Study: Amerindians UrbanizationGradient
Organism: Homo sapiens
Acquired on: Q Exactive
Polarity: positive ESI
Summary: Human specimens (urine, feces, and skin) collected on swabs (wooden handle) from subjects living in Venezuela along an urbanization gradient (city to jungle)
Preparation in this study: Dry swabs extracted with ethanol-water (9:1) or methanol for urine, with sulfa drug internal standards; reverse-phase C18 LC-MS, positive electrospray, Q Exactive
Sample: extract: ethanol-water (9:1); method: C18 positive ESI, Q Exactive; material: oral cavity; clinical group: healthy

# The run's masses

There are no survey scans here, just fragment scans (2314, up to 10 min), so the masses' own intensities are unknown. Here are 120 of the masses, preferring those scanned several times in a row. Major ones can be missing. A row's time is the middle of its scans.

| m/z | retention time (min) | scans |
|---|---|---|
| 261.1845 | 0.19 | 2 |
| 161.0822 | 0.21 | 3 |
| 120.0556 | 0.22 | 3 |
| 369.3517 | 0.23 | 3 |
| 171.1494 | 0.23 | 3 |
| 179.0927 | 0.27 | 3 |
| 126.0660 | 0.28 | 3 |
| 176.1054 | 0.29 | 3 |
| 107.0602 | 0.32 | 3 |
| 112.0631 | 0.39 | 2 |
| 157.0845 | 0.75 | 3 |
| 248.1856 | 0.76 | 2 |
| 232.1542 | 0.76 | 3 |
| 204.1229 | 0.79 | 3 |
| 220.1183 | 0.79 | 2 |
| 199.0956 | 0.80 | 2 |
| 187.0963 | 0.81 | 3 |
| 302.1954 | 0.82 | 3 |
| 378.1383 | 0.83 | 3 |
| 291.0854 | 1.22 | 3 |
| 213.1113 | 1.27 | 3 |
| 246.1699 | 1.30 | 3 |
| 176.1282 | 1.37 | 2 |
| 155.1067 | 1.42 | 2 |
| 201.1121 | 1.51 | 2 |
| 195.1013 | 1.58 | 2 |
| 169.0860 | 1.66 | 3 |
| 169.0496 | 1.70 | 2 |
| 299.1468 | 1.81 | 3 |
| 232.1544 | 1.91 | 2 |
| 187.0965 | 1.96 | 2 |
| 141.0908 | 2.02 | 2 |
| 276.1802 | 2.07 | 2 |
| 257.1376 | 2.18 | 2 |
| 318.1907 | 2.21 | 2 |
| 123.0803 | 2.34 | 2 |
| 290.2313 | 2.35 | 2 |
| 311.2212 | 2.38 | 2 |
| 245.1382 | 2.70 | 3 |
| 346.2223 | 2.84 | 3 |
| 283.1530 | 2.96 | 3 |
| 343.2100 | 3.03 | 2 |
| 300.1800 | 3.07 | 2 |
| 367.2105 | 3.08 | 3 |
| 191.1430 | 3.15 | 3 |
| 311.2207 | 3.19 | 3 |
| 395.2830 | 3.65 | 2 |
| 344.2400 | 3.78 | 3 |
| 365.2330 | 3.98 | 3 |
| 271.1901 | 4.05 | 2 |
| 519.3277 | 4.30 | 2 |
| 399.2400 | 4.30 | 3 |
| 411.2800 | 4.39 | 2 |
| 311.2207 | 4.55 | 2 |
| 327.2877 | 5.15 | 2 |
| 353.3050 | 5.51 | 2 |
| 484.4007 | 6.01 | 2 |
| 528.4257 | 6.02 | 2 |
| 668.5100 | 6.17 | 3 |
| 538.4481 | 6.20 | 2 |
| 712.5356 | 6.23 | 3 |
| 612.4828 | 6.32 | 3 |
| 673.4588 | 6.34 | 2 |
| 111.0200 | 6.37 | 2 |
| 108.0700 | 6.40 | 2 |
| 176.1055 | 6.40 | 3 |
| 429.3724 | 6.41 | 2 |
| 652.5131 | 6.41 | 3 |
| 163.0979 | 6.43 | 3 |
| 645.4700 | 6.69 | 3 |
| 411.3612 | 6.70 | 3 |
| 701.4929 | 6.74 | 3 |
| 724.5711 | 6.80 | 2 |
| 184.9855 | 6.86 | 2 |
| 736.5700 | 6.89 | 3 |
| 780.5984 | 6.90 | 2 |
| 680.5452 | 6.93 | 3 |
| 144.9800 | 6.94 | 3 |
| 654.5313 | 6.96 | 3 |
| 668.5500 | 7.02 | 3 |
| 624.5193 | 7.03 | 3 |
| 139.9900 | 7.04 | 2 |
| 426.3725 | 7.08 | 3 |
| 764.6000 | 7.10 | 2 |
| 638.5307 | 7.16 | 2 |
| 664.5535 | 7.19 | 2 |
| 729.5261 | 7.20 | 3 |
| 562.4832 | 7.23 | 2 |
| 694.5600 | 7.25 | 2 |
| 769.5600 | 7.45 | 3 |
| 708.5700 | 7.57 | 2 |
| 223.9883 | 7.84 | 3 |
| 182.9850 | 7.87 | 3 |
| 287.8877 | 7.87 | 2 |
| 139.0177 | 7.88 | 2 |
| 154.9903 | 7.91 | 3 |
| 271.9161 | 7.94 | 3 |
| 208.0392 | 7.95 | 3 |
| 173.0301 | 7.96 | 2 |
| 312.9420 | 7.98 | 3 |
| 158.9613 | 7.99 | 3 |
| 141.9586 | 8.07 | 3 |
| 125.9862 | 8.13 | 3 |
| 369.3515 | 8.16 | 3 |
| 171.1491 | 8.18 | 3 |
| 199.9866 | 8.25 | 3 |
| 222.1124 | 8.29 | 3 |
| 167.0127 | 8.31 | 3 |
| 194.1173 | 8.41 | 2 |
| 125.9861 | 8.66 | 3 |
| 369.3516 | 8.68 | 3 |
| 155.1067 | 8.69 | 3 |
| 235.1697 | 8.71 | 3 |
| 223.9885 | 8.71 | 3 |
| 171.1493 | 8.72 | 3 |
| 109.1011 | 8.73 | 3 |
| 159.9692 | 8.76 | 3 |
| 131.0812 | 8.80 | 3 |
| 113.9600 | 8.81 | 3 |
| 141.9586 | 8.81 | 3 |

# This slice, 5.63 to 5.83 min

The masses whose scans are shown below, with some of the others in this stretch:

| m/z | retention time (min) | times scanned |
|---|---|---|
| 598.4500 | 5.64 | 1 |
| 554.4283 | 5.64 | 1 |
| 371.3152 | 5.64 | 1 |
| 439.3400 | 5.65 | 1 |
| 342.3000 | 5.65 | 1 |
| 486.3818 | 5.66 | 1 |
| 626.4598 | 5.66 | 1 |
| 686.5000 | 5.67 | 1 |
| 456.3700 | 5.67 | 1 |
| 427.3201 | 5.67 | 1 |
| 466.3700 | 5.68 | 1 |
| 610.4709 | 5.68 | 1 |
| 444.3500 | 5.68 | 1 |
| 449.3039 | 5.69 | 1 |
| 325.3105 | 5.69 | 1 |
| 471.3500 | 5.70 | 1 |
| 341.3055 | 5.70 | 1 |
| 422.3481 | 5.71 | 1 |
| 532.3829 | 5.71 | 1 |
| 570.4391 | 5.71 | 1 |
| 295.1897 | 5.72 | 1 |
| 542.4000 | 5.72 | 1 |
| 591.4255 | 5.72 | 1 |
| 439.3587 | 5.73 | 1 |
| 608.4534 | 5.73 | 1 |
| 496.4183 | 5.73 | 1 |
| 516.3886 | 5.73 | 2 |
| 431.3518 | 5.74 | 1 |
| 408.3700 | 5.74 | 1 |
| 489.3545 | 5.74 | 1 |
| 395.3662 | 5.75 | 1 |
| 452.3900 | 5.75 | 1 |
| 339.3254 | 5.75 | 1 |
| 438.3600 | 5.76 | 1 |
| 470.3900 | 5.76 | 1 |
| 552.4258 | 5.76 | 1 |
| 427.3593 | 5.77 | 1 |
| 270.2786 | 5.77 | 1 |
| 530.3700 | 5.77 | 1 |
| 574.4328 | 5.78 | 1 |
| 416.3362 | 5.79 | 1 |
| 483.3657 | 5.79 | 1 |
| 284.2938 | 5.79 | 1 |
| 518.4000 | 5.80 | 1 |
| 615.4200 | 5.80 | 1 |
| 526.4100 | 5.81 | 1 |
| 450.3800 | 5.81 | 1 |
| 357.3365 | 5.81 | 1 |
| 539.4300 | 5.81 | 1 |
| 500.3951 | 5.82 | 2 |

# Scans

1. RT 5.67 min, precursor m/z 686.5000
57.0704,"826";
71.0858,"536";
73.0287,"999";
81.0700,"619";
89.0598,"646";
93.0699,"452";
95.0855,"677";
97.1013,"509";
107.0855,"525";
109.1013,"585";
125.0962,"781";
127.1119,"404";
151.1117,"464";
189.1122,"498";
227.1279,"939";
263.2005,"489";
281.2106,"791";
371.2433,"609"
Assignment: C34H72NO12+; most likely C34H68O12 as [M+NH4]+. No structure assigned. This scan alone may not settle the call.
Structure candidates for C34H68O12 [M+NH4]+, most likely first: 14% CCCCCCCCCCCCCOCCOCCOCCOCCOCCOCCOCCOCCOCCOCCC(=O)O | 10% CCCCCCCCCCCCCOCCOCCOCCOCCOCCOCCOCCOCCOCCOCCOC=O (in silico) | 76% something else
Fragment ions: 371.2433 C20H35O6+ | 281.2106 C17H29O3+ | 263.2005 C17H27O2+ | 227.1279 C12H19O4+ | 189.1122 C9H17O4+ | 127.1119 C8H15O+ | 109.1013 C8H13+ | 107.0855 C8H11+ | 97.1013 C7H13+ | 95.0855 C7H11+ | 93.0699 C7H9+ | 89.0598 C4H9O2+ | 81.0700 C6H9+ | 73.0287 C3H5O2+ | 71.0858 C5H11+ | 57.0704 C4H9+

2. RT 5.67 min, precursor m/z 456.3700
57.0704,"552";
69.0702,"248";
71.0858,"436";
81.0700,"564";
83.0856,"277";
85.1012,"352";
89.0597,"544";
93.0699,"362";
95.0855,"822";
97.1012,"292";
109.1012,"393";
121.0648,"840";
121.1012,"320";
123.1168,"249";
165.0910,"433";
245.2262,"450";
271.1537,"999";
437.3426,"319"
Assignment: C26H50NO5+; most likely C26H46O5 as [M+NH4]+. No structure assigned. This scan alone may not settle the call.
Fragment ions: 271.1537 C14H23O5+ | 245.2262 C18H29+ | 165.0910 C10H13O2+ | 123.1168 C9H15+ | 121.0648 C8H9O+ | 109.1012 C8H13+ | 97.1012 C7H13+ | 95.0855 C7H11+ | 93.0699 C7H9+ | 85.1012 C6H13+ | 83.0856 C6H11+ | 81.0700 C6H9+ | 71.0858 C5H11+ | 69.0702 C5H9+ | 57.0704 C4H9+

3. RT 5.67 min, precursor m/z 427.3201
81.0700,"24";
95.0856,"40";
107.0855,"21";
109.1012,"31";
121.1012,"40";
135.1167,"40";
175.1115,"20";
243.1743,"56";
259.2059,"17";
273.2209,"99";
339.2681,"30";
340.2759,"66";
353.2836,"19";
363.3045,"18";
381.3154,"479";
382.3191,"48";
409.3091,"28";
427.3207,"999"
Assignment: Composition C28H43O3+; not identified further.
Fragment ions: 427.3207 precursor | 409.3091 C28H41O2+ (H2O lost) | 381.3154 C27H41O+ (CH2O2 lost) | 353.2836 C25H37O+ (C3H6O2 lost) | 340.2759 C24H36O+• | 339.2681 C24H35O+ (C4H8O2 lost) | 273.2209 C19H29O+ | 243.1743 C17H23O+ | 175.1115 C12H15O+ | 135.1167 C10H15+ | 109.1012 C8H13+ | 107.0855 C8H11+ | 95.0856 C7H11+ | 81.0700 C6H9+

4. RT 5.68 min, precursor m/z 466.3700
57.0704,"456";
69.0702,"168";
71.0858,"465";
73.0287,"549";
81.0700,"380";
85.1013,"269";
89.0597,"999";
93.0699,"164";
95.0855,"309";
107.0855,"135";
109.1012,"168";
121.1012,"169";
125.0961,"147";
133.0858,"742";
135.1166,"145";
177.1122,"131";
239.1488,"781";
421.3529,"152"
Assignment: Tentative composition C31H48NO2+. This ion alone may not settle the call.
Fragment ions: 135.1166 C10H15+ | 109.1012 C8H13+ | 107.0855 C8H11+ | 95.0855 C7H11+ | 93.0699 C7H9+ | 85.1013 C6H13+ | 81.0700 C6H9+ | 73.0287 C3H5O2+ | 71.0858 C5H11+ | 69.0702 C5H9+ | 57.0704 C4H9+

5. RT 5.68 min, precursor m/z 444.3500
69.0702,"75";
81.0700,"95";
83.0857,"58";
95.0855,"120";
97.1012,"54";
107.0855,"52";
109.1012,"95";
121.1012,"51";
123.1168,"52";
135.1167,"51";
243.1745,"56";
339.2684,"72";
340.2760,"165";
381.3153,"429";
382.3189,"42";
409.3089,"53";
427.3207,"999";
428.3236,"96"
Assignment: Low-mass fragments fit 135.1167 C10H15+, 123.1168 C9H15+, 109.1012 C8H13+, 107.0855 C8H11+, 97.1012 C7H13+, 95.0855 C7H11+, 83.0857 C6H11+, 81.0700 C6H9+, 69.0702 C5H9+.

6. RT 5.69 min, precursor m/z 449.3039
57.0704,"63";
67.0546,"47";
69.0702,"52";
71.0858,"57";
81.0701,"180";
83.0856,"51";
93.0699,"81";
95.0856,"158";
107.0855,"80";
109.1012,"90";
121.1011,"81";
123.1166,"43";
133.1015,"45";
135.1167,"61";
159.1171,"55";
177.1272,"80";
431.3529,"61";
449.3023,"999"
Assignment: C28H42NaO3+; most likely C28H42O3 as [M+Na]+. No structure assigned. This ion alone may not settle the call.
Fragment ions: 449.3023 precursor | 177.1272 C12H17O+ | 159.1171 C12H15+ | 135.1167 C10H15+ | 123.1166 C9H15+ | 109.1012 C8H13+ | 107.0855 C8H11+ | 95.0856 C7H11+ | 93.0699 C7H9+ | 83.0856 C6H11+ | 81.0701 C6H9+ | 71.0858 C5H11+ | 69.0702 C5H9+ | 67.0546 C5H7+ | 57.0704 C4H9+

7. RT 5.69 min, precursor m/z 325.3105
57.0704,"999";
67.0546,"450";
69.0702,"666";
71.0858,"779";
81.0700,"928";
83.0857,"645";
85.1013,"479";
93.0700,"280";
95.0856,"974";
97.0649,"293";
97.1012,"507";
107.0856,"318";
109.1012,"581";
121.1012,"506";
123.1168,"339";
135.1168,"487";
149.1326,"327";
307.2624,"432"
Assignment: Probably FA 21:1, C21H40O2, as [M+H]+.
Fragment ions: 149.1326 C11H17+ | 135.1168 C10H15+ | 123.1168 C9H15+ | 109.1012 C8H13+ | 107.0856 C8H11+ | 97.1012 C7H13+ | 97.0649 C6H9O+ | 95.0856 C7H11+ | 93.0700 C7H9+ | 85.1013 C6H13+ | 83.0857 C6H11+ | 81.0700 C6H9+ | 71.0858 C5H11+ | 69.0702 C5H9+ | 67.0546 C5H7+ | 57.0704 C4H9+

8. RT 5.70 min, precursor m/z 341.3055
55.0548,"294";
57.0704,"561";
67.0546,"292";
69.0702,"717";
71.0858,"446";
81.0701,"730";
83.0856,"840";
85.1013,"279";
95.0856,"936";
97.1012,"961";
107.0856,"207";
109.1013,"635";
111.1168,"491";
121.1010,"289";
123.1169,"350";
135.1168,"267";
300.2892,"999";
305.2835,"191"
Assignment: Composition C21H41O3+; not identified further. Possibly formed in the source.
Fragment ions: 305.2835 C21H37O+ (2 H2O lost) | 135.1168 C10H15+ | 123.1169 C9H15+ | 111.1168 C8H15+ | 109.1013 C8H13+ | 107.0856 C8H11+ | 97.1012 C7H13+ | 95.0856 C7H11+ | 85.1013 C6H13+ | 83.0856 C6H11+ | 81.0701 C6H9+ | 71.0858 C5H11+ | 69.0702 C5H9+ | 67.0546 C5H7+ | 57.0704 C4H9+ | 55.0548 C4H7+

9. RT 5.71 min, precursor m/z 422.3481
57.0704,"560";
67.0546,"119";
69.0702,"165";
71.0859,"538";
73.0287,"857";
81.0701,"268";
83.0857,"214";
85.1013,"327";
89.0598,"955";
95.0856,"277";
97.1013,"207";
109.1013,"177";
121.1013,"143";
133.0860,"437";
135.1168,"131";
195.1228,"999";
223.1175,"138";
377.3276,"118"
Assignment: C22H48NO6+; most likely C22H44O6 as [M+NH4]+. No structure assigned. This scan alone may not settle the call.
Structure candidates for C22H44O6 [M+NH4]+, most likely first: 16% CCCCCCCCCCCCCOCCOCCOCCOCCOC=O (in silico) | 84% something else
Fragment ions: 377.3276 C21H45O5+ (CH3NO lost) | 223.1175 C9H19O6+ | 195.1228 C8H19O5+ | 135.1168 C10H15+ | 109.1013 C8H13+ | 97.1013 C7H13+ | 95.0856 C7H11+ | 85.1013 C6H13+ | 83.0857 C6H11+ | 81.0701 C6H9+ | 73.0287 C3H5O2+ | 71.0859 C5H11+ | 69.0702 C5H9+ | 67.0546 C5H7+ | 57.0704 C4H9+

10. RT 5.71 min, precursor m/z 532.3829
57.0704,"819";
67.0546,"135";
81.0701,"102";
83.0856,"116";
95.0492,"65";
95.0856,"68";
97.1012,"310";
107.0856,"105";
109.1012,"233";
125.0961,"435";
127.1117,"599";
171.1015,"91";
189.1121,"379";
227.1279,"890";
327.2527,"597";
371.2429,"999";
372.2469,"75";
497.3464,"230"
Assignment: Tentative composition C28H54NO8+.
Fragment ions: 497.3464 C28H49O7+ (H2O + NH3 lost) | 371.2429 C20H35O6+ | 327.2527 C19H35O4+ | 227.1279 C12H19O4+ | 189.1121 C9H17O4+ | 171.1015 C9H15O3+ | 127.1117 C8H15O+ | 109.1012 C8H13+ | 107.0856 C8H11+ | 97.1012 C7H13+ | 95.0856 C7H11+ | 95.0492 C6H7O+ | 83.0856 C6H11+ | 81.0701 C6H9+ | 67.0546 C5H7+ | 57.0704 C4H9+

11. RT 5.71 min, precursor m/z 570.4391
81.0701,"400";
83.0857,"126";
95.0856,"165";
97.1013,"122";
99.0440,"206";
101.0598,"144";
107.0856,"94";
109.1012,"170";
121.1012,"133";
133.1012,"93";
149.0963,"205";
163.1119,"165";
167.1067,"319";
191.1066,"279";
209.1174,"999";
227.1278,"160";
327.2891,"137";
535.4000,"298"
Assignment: Tentative composition C32H60NO7+. This ion alone may not settle the call.
Fragment ions: 535.4000 C32H55O6+ (H2O + NH3 lost) | 327.2891 C20H39O3+ | 227.1278 C12H19O4+ | 209.1174 C12H17O3+ | 191.1066 C12H15O2+ | 167.1067 C10H15O2+ | 163.1119 C11H15O+ | 109.1012 C8H13+ | 107.0856 C8H11+ | 101.0598 C5H9O2+ | 99.0440 C5H7O2+ | 97.1013 C7H13+ | 95.0856 C7H11+ | 83.0857 C6H11+ | 81.0701 C6H9+

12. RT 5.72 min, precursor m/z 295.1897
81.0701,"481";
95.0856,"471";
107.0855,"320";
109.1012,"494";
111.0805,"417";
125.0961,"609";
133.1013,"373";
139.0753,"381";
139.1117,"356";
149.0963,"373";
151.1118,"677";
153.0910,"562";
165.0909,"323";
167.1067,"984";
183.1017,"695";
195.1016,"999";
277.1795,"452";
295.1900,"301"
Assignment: Composition C17H27O4+; not identified further.
Fragment ions: 295.1900 precursor | 277.1795 C17H25O3+ (H2O lost) | 195.1016 C11H15O3+ | 183.1017 C10H15O3+ | 167.1067 C10H15O2+ | 165.0909 C10H13O2+ | 139.1117 C9H15O+ | 139.0753 C8H11O2+ | 111.0805 C7H11O+ | 109.1012 C8H13+ | 107.0855 C8H11+ | 95.0856 C7H11+ | 81.0701 C6H9+

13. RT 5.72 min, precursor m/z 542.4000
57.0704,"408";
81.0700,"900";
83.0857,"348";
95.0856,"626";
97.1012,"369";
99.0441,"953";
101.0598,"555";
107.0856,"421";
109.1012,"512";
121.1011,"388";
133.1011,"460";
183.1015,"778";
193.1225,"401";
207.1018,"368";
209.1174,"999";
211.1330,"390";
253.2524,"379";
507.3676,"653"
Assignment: Low-mass fragments fit 109.1012 C8H13+, 107.0856 C8H11+, 101.0598 C5H9O2+, 97.1012 C7H13+, 95.0856 C7H11+, 83.0857 C6H11+, 81.0700 C6H9+, 57.0704 C4H9+.

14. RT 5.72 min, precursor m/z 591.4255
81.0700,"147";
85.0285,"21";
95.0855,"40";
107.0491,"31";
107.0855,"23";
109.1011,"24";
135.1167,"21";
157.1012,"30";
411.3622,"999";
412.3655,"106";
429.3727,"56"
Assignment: [M+H]+ of C35H58O7; a weak lead is CCC(CCC(C)C1CCC2C3C(=O)C=C4CC(OC5OC(CO)C(O)C(O)C5O)CCC4(C)C3CCC12C)C(C)C or something close to it.
Fragment ions: 429.3727 C29H49O2+ | 411.3622 C29H47O+ | 95.0855 C7H11+ | 81.0700 C6H9+

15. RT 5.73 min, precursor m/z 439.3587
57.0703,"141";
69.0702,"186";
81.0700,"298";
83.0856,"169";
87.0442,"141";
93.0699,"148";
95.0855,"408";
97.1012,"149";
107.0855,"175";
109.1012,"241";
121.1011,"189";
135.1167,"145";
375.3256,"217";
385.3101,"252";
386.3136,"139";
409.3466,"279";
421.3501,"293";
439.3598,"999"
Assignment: Tentative composition C30H47O2+. This scan alone may not settle the call.
Fragment ions: 439.3598 precursor | 409.3466 C29H45O+ (CH2O lost) | 385.3101 C26H41O2+ (C4H6 lost) | 375.3256 C25H43O2+ (C5H4 lost) | 135.1167 C10H15+ | 109.1012 C8H13+ | 107.0855 C8H11+ | 97.1012 C7H13+ | 95.0855 C7H11+ | 93.0699 C7H9+ | 87.0442 C4H7O2+ | 83.0856 C6H11+ | 81.0700 C6H9+ | 69.0702 C5H9+ | 57.0703 C4H9+

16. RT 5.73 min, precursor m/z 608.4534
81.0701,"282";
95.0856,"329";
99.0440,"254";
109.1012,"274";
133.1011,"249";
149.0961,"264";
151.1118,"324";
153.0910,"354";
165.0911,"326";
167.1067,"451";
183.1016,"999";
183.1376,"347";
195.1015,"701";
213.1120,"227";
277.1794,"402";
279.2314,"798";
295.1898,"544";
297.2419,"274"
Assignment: C35H62NO7+; most likely C35H58O7 as [M+NH4]+. No structure assigned.
Fragment ions: 297.2419 C18H33O3+ | 295.1898 C17H27O4+ | 279.2314 C18H31O2+ | 277.1794 C17H25O3+ | 213.1120 C11H17O4+ | 195.1015 C11H15O3+ | 183.1376 C11H19O2+ | 183.1016 C10H15O3+ | 167.1067 C10H15O2+ | 165.0911 C10H13O2+ | 109.1012 C8H13+ | 99.0440 C5H7O2+ | 95.0856 C7H11+ | 81.0701 C6H9+

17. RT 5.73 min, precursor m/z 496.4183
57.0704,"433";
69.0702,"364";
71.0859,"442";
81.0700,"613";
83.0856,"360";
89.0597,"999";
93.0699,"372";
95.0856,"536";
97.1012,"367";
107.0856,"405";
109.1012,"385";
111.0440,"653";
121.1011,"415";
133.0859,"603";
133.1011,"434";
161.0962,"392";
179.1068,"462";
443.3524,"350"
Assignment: C26H58NO7+; most likely C26H54O7 as [M+NH4]+. No structure assigned. Class: Organooxygen compounds. This scan alone may not settle the call.
Structure candidates for C26H54O7 [M+NH4]+, most likely first: 43% 3,6,9,12,15,18-Hexaoxadotriacontan-1-ol, CCCCCCCCCCCCCCOCCOCCOCCOCCOCCOCCO | 3% CCCCCCCCCCCCCCC(O)COCCOCCOCCOCCOCCO | 54% something else
Fragment ions: 179.1068 C11H15O2+ | 161.0962 C11H13O+ | 111.0440 C6H7O2+ | 109.1012 C8H13+ | 107.0856 C8H11+ | 97.1012 C7H13+ | 95.0856 C7H11+ | 93.0699 C7H9+ | 83.0856 C6H11+ | 81.0700 C6H9+ | 71.0859 C5H11+ | 69.0702 C5H9+ | 57.0704 C4H9+

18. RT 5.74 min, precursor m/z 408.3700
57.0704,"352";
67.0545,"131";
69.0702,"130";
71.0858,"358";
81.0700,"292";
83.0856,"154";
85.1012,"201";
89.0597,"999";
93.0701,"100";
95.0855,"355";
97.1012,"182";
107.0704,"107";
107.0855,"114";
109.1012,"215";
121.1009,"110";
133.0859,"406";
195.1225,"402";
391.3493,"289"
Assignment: [M+NH4]+ of C22H46O5; a weak lead is 2-[2-[2-(2-tetradecoxyethoxy)ethoxy]ethoxy]ethanol, CCCCCCCCCCCCCCOCCOCCOCCOCCO or something close to it. Class: Organooxygen compounds. This scan alone may not settle the call.
Fragment ions: 195.1225 C8H19O5+ | 109.1012 C8H13+ | 107.0855 C8H11+ | 107.0704 C4H11O3+ | 97.1012 C7H13+ | 95.0855 C7H11+ | 93.0701 C7H9+ | 85.1012 C6H13+ | 83.0856 C6H11+ | 81.0700 C6H9+ | 71.0858 C5H11+ | 69.0702 C5H9+ | 67.0545 C5H7+ | 57.0704 C4H9+

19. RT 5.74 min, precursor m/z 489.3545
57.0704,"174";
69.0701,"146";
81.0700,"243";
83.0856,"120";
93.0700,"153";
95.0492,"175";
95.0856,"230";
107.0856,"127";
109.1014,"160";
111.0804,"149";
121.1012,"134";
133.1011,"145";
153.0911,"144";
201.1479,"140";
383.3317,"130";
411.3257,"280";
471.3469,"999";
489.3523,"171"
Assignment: Tentative composition C30H49O5+.
Fragment ions: 489.3523 precursor | 471.3469 C30H47O4+ (H2O lost) | 411.3257 C28H43O2+ (C2H6O3 lost) | 383.3317 C27H43O+ | 201.1479 C11H21O3+ | 111.0804 C7H11O+ | 109.1014 C8H13+ | 107.0856 C8H11+ | 95.0856 C7H11+ | 95.0492 C6H7O+ | 93.0700 C7H9+ | 83.0856 C6H11+ | 81.0700 C6H9+ | 69.0701 C5H9+ | 57.0704 C4H9+

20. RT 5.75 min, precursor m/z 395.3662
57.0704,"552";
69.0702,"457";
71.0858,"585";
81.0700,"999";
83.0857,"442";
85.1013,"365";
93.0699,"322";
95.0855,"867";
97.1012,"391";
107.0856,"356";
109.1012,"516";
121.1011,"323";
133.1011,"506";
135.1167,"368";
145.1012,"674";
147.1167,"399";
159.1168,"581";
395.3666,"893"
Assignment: C29H47+; most likely C29H50O2 as [M+H-2H2O]+. No structure assigned. Class: Steroids and steroid derivatives.
Fragment ions: 395.3666 precursor | 159.1168 C12H15+ | 147.1167 C11H15+ | 145.1012 C11H13+ | 135.1167 C10H15+ | 109.1012 C8H13+ | 107.0856 C8H11+ | 97.1012 C7H13+ | 95.0855 C7H11+ | 93.0699 C7H9+ | 85.1013 C6H13+ | 83.0857 C6H11+ | 81.0700 C6H9+ | 71.0858 C5H11+ | 69.0702 C5H9+ | 57.0704 C4H9+

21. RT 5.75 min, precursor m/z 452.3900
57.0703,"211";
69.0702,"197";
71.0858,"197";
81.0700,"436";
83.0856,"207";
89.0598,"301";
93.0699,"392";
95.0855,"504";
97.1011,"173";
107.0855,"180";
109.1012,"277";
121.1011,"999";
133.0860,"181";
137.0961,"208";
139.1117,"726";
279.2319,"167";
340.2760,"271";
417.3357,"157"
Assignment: Low-mass fragments fit 109.1012 C8H13+, 107.0855 C8H11+, 97.1011 C7H13+, 95.0855 C7H11+, 93.0699 C7H9+, 89.0598 C4H9O2+, 83.0856 C6H11+, 81.0700 C6H9+, 71.0858 C5H11+, 69.0702 C5H9+, 57.0703 C4H9+. Commonly read as 89.0598 (polyethylene glycol unit), though other structures fit.

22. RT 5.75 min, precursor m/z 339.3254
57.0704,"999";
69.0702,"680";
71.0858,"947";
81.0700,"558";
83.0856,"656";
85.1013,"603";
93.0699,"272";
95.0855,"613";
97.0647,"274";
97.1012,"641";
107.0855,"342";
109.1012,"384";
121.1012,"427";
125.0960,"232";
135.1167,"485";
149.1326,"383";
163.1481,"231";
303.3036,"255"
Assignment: C22H43O2+; most likely C22H44O3 as [M+H-H2O]+. No structure assigned. Class: Fatty Acyls.
Fragment ions: 303.3036 C22H39+ (2 H2O lost) | 163.1481 C12H19+ | 149.1326 C11H17+ | 135.1167 C10H15+ | 109.1012 C8H13+ | 107.0855 C8H11+ | 97.1012 C7H13+ | 97.0647 C6H9O+ | 95.0855 C7H11+ | 93.0699 C7H9+ | 85.1013 C6H13+ | 83.0856 C6H11+ | 81.0700 C6H9+ | 71.0858 C5H11+ | 69.0702 C5H9+ | 57.0704 C4H9+

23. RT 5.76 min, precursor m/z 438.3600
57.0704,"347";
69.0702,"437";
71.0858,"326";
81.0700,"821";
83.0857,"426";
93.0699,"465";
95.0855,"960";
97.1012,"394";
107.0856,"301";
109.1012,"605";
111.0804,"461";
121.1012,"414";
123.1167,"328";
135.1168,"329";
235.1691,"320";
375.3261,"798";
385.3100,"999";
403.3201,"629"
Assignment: C26H48NO4+; most likely C26H44O4 as [M+NH4]+. No structure assigned. This scan alone may not settle the call.
Fragment ions: 403.3201 C26H43O3+ (H2O + NH3 lost) | 385.3100 C26H41O2+ (2 H2O + NH3 lost) | 375.3261 C25H43O2+ (CH5NO2 lost) | 235.1691 C15H23O2+ | 135.1168 C10H15+ | 123.1167 C9H15+ | 111.0804 C7H11O+ | 109.1012 C8H13+ | 107.0856 C8H11+ | 97.1012 C7H13+ | 95.0855 C7H11+ | 93.0699 C7H9+ | 83.0857 C6H11+ | 81.0700 C6H9+ | 71.0858 C5H11+ | 69.0702 C5H9+ | 57.0704 C4H9+

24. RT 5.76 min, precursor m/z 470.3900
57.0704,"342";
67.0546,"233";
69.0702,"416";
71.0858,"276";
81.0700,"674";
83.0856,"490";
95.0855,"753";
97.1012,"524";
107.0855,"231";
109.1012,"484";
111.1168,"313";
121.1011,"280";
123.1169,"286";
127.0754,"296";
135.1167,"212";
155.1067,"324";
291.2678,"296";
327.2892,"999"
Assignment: Low-mass fragments fit 135.1167 C10H15+, 123.1169 C9H15+, 111.1168 C8H15+, 109.1012 C8H13+, 107.0855 C8H11+, 97.1012 C7H13+, 95.0855 C7H11+, 83.0856 C6H11+, 81.0700 C6H9+, 71.0858 C5H11+, 69.0702 C5H9+, 67.0546 C5H7+, 57.0704 C4H9+.

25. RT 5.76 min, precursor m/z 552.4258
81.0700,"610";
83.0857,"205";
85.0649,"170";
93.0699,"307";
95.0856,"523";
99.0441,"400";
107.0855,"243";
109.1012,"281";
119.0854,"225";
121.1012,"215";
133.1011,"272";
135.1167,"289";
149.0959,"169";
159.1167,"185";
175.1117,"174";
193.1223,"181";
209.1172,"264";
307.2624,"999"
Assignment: Ranked ion formulas (unconfirmed): C32H58NO6+, score 0.88. Top candidate: [M+NH4]+ of C32H54O6. If C32H58NO6+: assigned ions: 307.2624 C20H35O2+, 209.1172 C12H17O3+, 193.1223 C12H17O2+, 175.1117 C12H15O+, 159.1167 C12H15+, 135.1167 C10H15+, 119.0854 C9H11+, 109.1012 C8H13+, 107.0855 C8H11+, 99.0441 C5H7O2+, 95.0856 C7H11+, 93.0699 C7H9+, 85.0649 C5H9O+, 83.0857 C6H11+, 81.0700 C6H9+.

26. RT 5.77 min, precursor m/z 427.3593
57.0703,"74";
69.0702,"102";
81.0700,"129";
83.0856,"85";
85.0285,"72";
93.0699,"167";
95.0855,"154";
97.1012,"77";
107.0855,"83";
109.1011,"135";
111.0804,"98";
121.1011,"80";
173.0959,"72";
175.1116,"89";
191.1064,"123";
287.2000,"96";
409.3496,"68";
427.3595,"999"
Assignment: Tentative composition C29H47O2+. This scan alone may not settle the call.
Fragment ions: 427.3595 precursor | 287.2000 C19H27O2+ | 191.1064 C12H15O2+ | 175.1116 C12H15O+ | 173.0959 C12H13O+ | 111.0804 C7H11O+ | 109.1011 C8H13+ | 107.0855 C8H11+ | 97.1012 C7H13+ | 95.0855 C7H11+ | 93.0699 C7H9+ | 85.0285 C4H5O2+ | 83.0856 C6H11+ | 81.0700 C6H9+ | 69.0702 C5H9+ | 57.0703 C4H9+

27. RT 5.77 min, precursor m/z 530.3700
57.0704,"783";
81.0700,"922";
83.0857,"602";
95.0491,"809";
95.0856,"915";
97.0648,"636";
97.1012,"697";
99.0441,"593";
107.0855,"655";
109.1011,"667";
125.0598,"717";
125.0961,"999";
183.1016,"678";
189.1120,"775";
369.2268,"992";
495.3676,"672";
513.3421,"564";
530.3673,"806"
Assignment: Mass differences fit NH3 to 513.3421. Ranked ion formulas (unconfirmed): C28H52NO8+, score 0.63. Top candidate: [M+NH4]+ of C28H48O8. If C28H52NO8+: assigned ions: 513.3421 C28H49O8+, 369.2268 C20H33O6+, 189.1120 C9H17O4+, 183.1016 C10H15O3+, 125.0598 C7H9O2+, 109.1011 C8H13+, 107.0855 C8H11+, 99.0441 C5H7O2+, 97.1012 C7H13+, 97.0648 C6H9O+, 95.0856 C7H11+, 95.0491 C6H7O+, 83.0857 C6H11+, 81.0700 C6H9+, 57.0704 C4H9+.

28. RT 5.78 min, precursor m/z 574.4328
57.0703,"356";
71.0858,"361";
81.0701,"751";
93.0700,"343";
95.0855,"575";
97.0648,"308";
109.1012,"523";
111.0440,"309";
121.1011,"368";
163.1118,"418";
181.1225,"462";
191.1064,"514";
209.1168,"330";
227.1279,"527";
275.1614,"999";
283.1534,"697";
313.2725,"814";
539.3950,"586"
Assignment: Tentative composition C31H60NO8+. This scan alone may not settle the call.
Fragment ions: 539.3950 C31H55O7+ (H2O + NH3 lost) | 313.2725 C19H37O3+ | 283.1534 C15H23O5+ | 227.1279 C12H19O4+ | 209.1168 C12H17O3+ | 191.1064 C12H15O2+ | 181.1225 C11H17O2+ | 163.1118 C11H15O+ | 111.0440 C6H7O2+ | 109.1012 C8H13+ | 97.0648 C6H9O+ | 95.0855 C7H11+ | 93.0700 C7H9+ | 81.0701 C6H9+ | 71.0858 C5H11+ | 57.0703 C4H9+

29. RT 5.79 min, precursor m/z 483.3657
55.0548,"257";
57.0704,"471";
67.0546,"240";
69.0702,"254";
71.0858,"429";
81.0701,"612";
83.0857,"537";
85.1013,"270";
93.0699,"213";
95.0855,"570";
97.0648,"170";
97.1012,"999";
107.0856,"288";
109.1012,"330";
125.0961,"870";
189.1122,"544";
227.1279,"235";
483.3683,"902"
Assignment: Tentative composition C28H51O6+. Possibly formed in the source.
Fragment ions: 483.3683 precursor | 227.1279 C12H19O4+ | 189.1122 C9H17O4+ | 109.1012 C8H13+ | 107.0856 C8H11+ | 97.1012 C7H13+ | 97.0648 C6H9O+ | 95.0855 C7H11+ | 93.0699 C7H9+ | 85.1013 C6H13+ | 83.0857 C6H11+ | 81.0701 C6H9+ | 71.0858 C5H11+ | 69.0702 C5H9+ | 67.0546 C5H7+ | 57.0704 C4H9+ | 55.0548 C4H7+

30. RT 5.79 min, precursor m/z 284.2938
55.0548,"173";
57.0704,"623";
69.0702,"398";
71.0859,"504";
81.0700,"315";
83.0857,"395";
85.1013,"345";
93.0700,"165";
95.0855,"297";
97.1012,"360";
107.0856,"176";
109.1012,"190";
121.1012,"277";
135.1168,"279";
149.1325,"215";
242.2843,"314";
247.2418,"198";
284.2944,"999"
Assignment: C18H38NO+; most likely C18H37NO as [M+H]+. No structure assigned.
Fragment ions: 284.2944 precursor | 242.2843 C16H36N+ (C2H2O lost) | 149.1325 C11H17+ | 135.1168 C10H15+ | 109.1012 C8H13+ | 107.0856 C8H11+ | 97.1012 C7H13+ | 95.0855 C7H11+ | 93.0700 C7H9+ | 85.1013 C6H13+ | 83.0857 C6H11+ | 81.0700 C6H9+ | 71.0859 C5H11+ | 69.0702 C5H9+ | 57.0704 C4H9+ | 55.0548 C4H7+

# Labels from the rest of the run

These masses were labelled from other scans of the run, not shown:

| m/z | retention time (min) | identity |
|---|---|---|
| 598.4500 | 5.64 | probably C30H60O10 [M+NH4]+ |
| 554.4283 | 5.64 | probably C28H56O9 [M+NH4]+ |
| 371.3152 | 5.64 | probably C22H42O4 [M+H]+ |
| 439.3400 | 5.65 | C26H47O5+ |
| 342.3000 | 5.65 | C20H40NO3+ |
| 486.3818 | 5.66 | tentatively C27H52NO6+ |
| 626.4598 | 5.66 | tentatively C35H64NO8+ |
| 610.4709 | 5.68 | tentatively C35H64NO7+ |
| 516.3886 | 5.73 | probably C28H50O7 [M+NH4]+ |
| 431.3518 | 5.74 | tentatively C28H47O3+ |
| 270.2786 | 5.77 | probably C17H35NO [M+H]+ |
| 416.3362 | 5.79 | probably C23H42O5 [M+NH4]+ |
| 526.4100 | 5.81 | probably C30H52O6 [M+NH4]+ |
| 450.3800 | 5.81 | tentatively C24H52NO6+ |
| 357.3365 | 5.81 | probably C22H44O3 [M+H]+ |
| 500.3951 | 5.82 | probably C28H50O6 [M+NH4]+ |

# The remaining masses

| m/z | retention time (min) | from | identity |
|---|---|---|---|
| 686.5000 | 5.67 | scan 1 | probably C34H68O12 [M+NH4]+ |
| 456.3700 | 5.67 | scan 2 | probably C26H46O5 [M+NH4]+ |
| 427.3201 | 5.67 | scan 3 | C28H43O3+ |
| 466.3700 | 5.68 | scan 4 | tentatively C31H48NO2+ |
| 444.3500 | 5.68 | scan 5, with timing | probably [M+NH4]+ of the molecule that gives 449.3039 (C28H42O3) |
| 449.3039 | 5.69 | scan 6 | probably C28H42O3 [M+Na]+ |
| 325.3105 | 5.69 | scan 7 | likely FA 21:1, C21H40O2 [M+H]+ |
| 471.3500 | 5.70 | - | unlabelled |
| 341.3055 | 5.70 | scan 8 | C21H41O3+ |
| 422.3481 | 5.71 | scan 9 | probably C22H44O6 [M+NH4]+ |
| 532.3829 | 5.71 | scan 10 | tentatively C28H54NO8+ |
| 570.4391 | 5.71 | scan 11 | tentatively C32H60NO7+ |
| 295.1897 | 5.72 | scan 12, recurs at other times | C17H27O4+ (perhaps background, or a peak's tail) |
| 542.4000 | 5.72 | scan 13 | unlabelled |
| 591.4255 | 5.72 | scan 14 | tentatively CCC(CCC(C)C1CCC2C3C(=O)C=C4CC(OC5OC(CO)C(O)C(O)C5O)CCC4(C)C3CCC12C)C(C)C or an isomer, C35H58O7 [M+H]+ |
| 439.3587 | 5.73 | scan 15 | tentatively C30H47O2+ |
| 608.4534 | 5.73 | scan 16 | probably C35H58O7 [M+NH4]+ |
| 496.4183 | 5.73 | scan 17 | probably C26H54O7 [M+NH4]+ |
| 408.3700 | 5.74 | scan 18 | tentatively 2-[2-[2-(2-tetradecoxyethoxy)ethoxy]ethoxy]ethanol or an isomer, C22H46O5 [M+NH4]+, usually a lab contaminant |
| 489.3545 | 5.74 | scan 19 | tentatively C30H49O5+ |
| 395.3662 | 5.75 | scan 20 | probably C29H50O2 [M+H-2H2O]+ |
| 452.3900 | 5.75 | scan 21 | unlabelled |
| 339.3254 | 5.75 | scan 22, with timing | probably [M+H-H2O]+ of the molecule that gives 357.3365 (C22H44O3) |
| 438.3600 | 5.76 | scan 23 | probably C26H44O4 [M+NH4]+ |
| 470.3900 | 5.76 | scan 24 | unlabelled |
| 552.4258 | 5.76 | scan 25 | unlabelled |
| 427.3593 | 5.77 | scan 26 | tentatively C29H47O2+ |
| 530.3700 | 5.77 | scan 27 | unlabelled |
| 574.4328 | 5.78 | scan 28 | tentatively C31H60NO8+ |
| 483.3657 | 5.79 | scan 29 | tentatively C28H51O6+ |
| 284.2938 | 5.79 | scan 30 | probably C18H37NO [M+H]+ |
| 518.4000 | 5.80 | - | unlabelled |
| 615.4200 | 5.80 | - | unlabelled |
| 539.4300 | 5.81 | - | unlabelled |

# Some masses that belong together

- At 5.69 min, 2 masses probably come from one molecule, C28H42O3: 449.3039 [M+Na]+ and 444.3500 [M+NH4]+.
- At 5.81 min, 2 masses probably come from one molecule, C22H44O3: 357.3365 [M+H]+ and 339.3254 [M+H-H2O]+.